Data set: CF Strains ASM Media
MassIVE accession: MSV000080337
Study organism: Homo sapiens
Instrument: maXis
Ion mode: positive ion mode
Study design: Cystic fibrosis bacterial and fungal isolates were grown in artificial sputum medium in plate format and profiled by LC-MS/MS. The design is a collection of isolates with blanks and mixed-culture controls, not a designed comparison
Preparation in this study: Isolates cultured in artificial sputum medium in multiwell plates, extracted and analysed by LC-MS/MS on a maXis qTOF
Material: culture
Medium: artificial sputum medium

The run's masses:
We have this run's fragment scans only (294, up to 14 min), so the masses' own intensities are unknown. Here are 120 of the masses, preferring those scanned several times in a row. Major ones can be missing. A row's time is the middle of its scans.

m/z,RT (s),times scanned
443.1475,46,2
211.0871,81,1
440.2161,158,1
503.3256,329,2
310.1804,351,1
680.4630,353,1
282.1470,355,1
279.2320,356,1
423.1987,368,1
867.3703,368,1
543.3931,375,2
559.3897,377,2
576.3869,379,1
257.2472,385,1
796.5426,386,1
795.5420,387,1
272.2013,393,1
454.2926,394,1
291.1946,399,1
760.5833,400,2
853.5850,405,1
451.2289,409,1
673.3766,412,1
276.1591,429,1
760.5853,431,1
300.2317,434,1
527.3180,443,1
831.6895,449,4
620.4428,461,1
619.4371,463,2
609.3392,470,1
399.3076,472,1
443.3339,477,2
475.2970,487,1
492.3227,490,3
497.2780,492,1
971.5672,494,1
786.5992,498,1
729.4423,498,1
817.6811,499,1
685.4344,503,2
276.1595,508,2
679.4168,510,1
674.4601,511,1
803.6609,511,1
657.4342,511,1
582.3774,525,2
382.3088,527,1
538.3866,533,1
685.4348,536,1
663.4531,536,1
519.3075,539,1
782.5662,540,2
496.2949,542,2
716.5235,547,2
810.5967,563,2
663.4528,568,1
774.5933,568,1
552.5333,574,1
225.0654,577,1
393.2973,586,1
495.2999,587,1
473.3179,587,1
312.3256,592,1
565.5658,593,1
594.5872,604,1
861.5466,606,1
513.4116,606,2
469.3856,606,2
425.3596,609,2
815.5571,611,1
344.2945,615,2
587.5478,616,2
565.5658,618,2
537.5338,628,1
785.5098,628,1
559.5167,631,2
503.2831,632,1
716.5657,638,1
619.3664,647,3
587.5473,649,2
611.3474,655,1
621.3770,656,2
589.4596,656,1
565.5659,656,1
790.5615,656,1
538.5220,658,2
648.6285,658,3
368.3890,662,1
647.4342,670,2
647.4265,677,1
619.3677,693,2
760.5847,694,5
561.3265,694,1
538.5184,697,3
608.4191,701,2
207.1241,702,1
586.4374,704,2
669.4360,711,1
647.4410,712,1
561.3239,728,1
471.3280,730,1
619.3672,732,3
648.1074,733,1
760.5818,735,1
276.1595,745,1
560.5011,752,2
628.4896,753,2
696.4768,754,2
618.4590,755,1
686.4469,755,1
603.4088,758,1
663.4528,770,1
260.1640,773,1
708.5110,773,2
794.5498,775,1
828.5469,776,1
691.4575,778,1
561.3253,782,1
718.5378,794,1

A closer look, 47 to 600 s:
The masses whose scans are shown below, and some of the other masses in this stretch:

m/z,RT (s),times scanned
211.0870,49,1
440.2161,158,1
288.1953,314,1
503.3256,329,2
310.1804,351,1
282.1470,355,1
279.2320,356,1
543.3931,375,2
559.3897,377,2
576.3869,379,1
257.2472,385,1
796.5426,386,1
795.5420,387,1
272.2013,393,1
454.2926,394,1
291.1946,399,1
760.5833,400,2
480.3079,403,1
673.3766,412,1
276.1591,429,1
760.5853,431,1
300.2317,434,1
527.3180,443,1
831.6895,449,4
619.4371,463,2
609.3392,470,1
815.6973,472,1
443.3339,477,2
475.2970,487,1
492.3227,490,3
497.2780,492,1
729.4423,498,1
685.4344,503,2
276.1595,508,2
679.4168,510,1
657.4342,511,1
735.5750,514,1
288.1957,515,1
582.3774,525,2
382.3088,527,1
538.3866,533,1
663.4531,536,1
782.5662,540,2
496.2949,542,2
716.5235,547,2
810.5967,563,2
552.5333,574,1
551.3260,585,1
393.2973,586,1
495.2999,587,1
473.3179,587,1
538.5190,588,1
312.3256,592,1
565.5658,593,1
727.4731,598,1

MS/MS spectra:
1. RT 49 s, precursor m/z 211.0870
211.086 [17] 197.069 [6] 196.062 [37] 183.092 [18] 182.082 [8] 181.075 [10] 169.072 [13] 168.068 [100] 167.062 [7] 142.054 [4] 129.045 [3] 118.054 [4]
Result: [M+H]+, C13H10N2O, Cn1c2cccc(=O)c-2nc2ccccc21, Pyocyanin [level 2].
Fragment ions: 181.075: C12H9N2+; 183.092: C12H11N2+; 211.086: C13H11N2O+ (precursor)

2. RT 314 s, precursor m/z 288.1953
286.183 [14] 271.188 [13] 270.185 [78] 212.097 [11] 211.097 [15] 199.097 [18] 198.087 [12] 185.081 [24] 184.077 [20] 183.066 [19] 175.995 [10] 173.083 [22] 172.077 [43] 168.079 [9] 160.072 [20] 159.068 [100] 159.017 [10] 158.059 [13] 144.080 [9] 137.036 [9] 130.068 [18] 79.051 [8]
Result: Ion formula C18H26NO2+; adduct and structure open. Estimated probability 0.93.
Fragment ions: 144.080: C10H10N+; 158.059: C10H8NO+; 172.077: C11H10NO+; 270.185: C18H24NO+

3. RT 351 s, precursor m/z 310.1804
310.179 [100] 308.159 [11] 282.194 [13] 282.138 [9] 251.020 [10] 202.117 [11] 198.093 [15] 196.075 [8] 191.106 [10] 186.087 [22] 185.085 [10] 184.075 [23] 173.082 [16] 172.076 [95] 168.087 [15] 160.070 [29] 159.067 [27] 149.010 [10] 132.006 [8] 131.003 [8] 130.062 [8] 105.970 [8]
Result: Ion formula C20H24NO2+; adduct and structure open. Estimated probability 0.93.
Fragment ions: 172.076: C11H10NO+; 184.075: C12H10NO+; 191.106: C12H15O2+; 196.075: C13H10NO+; 198.093: C13H12NO+; 310.179: C20H24NO2+ (precursor)

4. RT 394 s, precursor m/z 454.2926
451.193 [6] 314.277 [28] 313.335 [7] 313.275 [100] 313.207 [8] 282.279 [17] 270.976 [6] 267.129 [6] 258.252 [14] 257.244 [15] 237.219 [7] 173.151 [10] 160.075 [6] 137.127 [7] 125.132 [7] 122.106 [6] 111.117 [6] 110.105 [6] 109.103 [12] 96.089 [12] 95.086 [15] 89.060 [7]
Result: [M+H]+ of LPE 16:0, C21H44NO7P (rule-based lipid annotation).
Fragment ions: 89.060: C4H9O2+; 95.086: C7H11+; 111.117: C8H15+; 125.132: C9H17+; 160.075: C10H10NO+; 282.279: C18H36NO+; 313.275: C19H37O3+

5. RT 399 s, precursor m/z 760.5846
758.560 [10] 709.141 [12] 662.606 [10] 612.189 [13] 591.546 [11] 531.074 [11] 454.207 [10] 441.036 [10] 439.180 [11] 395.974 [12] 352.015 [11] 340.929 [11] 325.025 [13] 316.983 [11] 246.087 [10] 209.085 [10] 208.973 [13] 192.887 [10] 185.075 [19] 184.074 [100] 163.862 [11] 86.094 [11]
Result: phosphatidylcholine; PC 34:1; C42H82NO8P; [M+H]+. Only the total of carbons and double bonds is known.
Fragment ions: 184.074: C5H15NO4P+; 246.087: C10H17NO4P+; 591.546: C35H76O4P+; 662.606: C42H80NO4+

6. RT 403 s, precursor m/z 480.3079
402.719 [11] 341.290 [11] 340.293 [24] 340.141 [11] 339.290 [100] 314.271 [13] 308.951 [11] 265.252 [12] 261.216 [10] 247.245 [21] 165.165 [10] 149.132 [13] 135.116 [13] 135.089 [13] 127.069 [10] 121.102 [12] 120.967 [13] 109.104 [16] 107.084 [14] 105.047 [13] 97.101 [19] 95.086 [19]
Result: [M+H]+ of LPE 18:1, C23H46NO7P (rule-based lipid annotation). The chain is known only by its carbons and double bonds.
Fragment ions: 95.086: C7H11+; 97.101: C7H13+; 107.084: C8H11+; 121.102: C9H13+; 135.116: C10H15+; 149.132: C11H17+; 165.165: C12H21+; 265.252: C18H33O+; 314.271: C18H36NO3+; 339.290: C21H39O3+

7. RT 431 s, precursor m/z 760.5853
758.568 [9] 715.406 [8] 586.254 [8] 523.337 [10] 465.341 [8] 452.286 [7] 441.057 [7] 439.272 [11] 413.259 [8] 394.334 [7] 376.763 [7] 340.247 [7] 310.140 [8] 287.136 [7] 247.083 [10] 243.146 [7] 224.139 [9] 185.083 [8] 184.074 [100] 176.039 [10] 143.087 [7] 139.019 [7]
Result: phosphatidylcholine; PC 34:1; C42H82NO8P; [M+H]+.
Fragment ions: 143.087: C11H11+; 184.074: C5H15NO4P+; 310.140: C12H25NO6P+; 340.247: C19H34NO4+; 394.334: C24H44NO3+; 523.337: C26H52O8P+

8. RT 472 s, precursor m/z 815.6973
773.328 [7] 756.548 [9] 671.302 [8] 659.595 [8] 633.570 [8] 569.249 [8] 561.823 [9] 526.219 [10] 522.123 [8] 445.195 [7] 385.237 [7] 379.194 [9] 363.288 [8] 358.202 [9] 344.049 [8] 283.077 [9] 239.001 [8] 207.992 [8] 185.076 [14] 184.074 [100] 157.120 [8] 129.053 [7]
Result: Lipid: SM 42:1;O2 (C47H95N2O6P, [M+H]+). Only the total of carbons and double bonds is known.
Fragment ions: 184.074: C5H15NO4P+; 633.570: C36H78N2O4P+

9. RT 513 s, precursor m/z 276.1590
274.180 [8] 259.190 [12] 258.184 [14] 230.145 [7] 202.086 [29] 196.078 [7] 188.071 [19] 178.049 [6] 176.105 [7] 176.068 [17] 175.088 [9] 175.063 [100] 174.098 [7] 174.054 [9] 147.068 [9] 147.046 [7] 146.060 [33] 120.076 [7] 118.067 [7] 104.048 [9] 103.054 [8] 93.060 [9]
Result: Likely formula C16H21NO3 ([M+H]+, ion C16H22NO3+). Estimated probability 0.92.
Fragment ions: 103.054: C8H7+; 104.048: C7H6N+; 146.060: C9H8NO+; 174.054: C10H8NO2+; 178.049: C9H8NO3+; 188.071: C11H10NO2+; 202.086: C12H12NO2+
Ranked candidates for C16H21NO3 [M+H]+: 3-hydroxy-2-(7-hydroxyheptyl)-1H-quinolin-4-one, OCCCCCCCc1nc2ccccc2c(O)c1O (in silico): 10%; CCCC(O)CCCc1nc2ccccc2c(O)c1O (in silico): 3%; something else: 87%

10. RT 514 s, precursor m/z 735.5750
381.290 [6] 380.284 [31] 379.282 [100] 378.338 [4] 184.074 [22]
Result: Ion formula C42H80NaO8+; adduct and structure open. Estimated probability 0.95.

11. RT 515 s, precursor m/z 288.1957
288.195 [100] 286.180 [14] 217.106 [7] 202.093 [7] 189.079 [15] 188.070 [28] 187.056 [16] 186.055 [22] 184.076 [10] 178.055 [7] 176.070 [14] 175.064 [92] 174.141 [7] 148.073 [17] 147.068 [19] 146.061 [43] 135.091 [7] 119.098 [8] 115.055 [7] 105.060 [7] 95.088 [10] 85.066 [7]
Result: Ion formula C18H26NO2+; adduct and structure open. Estimated probability 0.98. Class: Quinolines and derivatives.
Fragment ions: 115.055: C9H7+; 146.061: C9H8NO+; 188.070: C11H10NO2+; 288.195: C18H26NO2+ (precursor)

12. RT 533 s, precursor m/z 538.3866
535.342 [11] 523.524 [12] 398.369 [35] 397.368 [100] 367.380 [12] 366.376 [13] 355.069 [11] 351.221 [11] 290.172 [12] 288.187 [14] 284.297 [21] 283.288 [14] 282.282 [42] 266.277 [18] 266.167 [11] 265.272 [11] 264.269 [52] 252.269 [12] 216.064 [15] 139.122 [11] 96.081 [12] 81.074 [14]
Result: Level 3: LPE 22:0 | C27H56NO7P | [M+H]+. The spectrum gives chain length, not branching or attachment site.
Fragment ions: 96.081: C6H10N+; 252.269: C17H34N+; 264.269: C18H34N+; 284.297: C18H38NO+; 397.368: C25H49O3+

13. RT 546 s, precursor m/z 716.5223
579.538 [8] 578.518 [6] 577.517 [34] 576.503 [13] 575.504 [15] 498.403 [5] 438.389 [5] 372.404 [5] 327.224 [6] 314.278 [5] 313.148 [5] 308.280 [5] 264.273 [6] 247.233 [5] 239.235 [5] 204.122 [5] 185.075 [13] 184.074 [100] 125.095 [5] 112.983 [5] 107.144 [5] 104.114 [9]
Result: Ion formula C39H75NO8P+; adduct and structure open. Estimated probability 0.99.
Fragment ions: 125.095: C8H13O+; 184.074: C5H15NO4P+; 204.122: C9H18NO4+; 239.235: C16H31O+; 498.403: C29H57NO3P+; 575.504: C37H67O4+; 577.517: C37H69O4+; 579.538: C37H71O4+

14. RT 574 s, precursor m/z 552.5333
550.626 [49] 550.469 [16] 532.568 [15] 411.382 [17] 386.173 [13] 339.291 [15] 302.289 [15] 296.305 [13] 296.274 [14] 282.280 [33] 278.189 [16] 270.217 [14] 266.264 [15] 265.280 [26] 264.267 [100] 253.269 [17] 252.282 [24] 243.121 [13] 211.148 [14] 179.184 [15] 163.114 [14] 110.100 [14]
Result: Cer 18:1;O2/17:0, C35H69NO3, [M+H]+; ceramide by its class-specific fragments.
Fragment ions: 264.267: C18H34N+; 282.280: C18H36NO+; 339.291: C21H39O3+; 411.382: C26H51O3+

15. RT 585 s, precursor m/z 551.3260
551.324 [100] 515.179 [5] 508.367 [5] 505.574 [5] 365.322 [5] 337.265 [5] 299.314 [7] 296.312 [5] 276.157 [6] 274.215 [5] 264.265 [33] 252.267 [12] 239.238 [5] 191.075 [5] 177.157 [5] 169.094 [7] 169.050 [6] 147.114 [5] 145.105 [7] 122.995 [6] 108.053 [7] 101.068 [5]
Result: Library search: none. Formula: undetermined.

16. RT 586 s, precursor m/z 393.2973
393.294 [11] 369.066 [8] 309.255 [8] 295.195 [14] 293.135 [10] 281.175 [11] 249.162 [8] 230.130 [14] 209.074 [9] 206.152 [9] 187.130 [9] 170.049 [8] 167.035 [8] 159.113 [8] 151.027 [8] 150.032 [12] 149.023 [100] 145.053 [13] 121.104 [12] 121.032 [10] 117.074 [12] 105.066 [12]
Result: Tentative composition C22H42NaO4+. This scan alone may not settle the call.

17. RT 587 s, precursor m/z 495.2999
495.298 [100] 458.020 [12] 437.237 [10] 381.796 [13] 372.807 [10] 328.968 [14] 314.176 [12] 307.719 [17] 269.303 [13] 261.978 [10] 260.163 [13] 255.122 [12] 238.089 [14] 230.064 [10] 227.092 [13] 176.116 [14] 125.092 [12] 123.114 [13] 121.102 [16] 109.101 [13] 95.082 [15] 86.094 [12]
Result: Ion formula C29H45NaO3P+; adduct and structure open. Another ion of the same compound would help confirm this.

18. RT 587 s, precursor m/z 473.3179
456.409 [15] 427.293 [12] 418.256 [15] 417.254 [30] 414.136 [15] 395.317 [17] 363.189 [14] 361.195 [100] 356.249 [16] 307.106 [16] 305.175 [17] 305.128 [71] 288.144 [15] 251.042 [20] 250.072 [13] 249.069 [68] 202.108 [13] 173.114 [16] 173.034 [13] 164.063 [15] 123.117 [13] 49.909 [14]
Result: Ion formula C29H46O3P+; adduct and structure open. This scan alone may not settle the call.

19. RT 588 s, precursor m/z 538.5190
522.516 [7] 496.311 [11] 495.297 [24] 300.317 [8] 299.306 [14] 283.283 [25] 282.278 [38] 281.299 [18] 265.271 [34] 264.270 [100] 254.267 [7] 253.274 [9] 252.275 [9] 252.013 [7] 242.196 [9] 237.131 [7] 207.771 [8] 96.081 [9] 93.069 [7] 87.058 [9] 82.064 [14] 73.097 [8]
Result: Level 3: Cer 18:1;O2/16:0 | C34H67NO3 | [M+H]+.
Fragment ions: 82.064: C5H8N+; 93.069: C7H9+; 96.081: C6H10N+; 264.270: C18H34N+; 282.278: C18H36NO+

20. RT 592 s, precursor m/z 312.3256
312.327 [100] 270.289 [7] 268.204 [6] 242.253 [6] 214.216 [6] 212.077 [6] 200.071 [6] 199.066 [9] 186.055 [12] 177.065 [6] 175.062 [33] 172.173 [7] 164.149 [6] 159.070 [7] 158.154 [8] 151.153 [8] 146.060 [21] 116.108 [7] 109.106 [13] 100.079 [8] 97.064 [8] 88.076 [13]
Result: Tentative composition C20H42NO+. This scan alone may not settle the call.

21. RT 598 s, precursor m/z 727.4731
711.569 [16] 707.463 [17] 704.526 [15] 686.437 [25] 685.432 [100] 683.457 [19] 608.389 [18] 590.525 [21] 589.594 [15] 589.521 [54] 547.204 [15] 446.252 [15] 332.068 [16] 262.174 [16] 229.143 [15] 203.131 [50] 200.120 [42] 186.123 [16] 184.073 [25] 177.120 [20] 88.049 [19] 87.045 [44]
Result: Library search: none. Formula: undetermined. Neutral losses: HF to 707.463. By mass alone: 87.045 C4H7O2+.

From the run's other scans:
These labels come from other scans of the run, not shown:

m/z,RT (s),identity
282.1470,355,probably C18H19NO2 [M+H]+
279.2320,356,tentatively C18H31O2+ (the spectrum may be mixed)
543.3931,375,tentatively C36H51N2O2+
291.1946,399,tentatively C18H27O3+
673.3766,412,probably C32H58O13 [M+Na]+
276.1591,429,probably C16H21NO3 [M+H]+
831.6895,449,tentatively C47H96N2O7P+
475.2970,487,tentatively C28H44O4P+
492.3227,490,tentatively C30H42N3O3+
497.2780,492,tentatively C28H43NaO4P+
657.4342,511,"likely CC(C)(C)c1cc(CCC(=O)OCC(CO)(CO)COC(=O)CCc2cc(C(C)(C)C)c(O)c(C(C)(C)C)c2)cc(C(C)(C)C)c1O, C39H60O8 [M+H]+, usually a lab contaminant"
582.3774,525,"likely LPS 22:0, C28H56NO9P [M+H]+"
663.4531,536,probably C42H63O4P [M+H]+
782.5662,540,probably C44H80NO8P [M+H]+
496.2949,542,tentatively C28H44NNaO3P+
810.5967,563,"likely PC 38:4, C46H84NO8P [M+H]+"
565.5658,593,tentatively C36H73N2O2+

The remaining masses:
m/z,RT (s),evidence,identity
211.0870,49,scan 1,"putatively Pyocyanin, C13H10N2O [M+H]+"
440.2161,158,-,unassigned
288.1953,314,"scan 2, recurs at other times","C18H26NO2+ (perhaps background, or a peak's tail)"
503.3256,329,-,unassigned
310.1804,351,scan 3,C20H24NO2+
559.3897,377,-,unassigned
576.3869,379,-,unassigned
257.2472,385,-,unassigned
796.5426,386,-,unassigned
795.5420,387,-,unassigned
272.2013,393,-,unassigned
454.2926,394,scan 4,"LPE 16:0, C21H44NO7P [M+H]+"
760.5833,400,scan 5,"PC 34:1, C42H82NO8P [M+H]+"
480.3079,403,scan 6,"LPE 18:1, C23H46NO7P [M+H]+"
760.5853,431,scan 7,"PC 34:1, C42H82NO8P [M+H]+"
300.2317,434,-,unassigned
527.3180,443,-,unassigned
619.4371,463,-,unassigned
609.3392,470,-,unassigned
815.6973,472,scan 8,"SM 42:1;O2, C47H95N2O6P [M+H]+"
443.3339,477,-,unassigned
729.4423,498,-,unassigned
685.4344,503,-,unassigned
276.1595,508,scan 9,probably C16H21NO3 [M+H]+
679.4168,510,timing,"probably [M+Na]+ of the molecule that gives 657.4342 (C39H60O8), usually a lab contaminant"
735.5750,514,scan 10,C42H80NaO8+
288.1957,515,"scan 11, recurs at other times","C18H26NO2+ (perhaps background, or a peak's tail)"
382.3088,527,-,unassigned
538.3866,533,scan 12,"LPE 22:0, C27H56NO7P [M+H]+"
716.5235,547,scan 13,C39H75NO8P+
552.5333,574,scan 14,"Cer 18:1;O2/17:0, C35H69NO3 [M+H]+"
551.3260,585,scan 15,unassigned
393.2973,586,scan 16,tentatively C22H42NaO4+
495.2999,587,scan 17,probably C29H45NaO3P+
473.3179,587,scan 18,probably C29H46O3P+
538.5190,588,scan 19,"Cer 18:1;O2/16:0, C34H67NO3 [M+H]+"
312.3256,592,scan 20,tentatively C20H42NO+
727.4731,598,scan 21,unassigned

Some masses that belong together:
- At 511 s, 2 masses probably come from one molecule, likely CC(C)(C)c1cc(CCC(=O)OCC(CO)(CO)COC(=O)CCc2cc(C(C)(C)C)c(O)c(C(C)(C)C)c2)cc(C(C)(C)C)c1O (C39H60O8), usually a lab contaminant: 657.4342 [M+H]+ and 679.4168 [M+Na]+.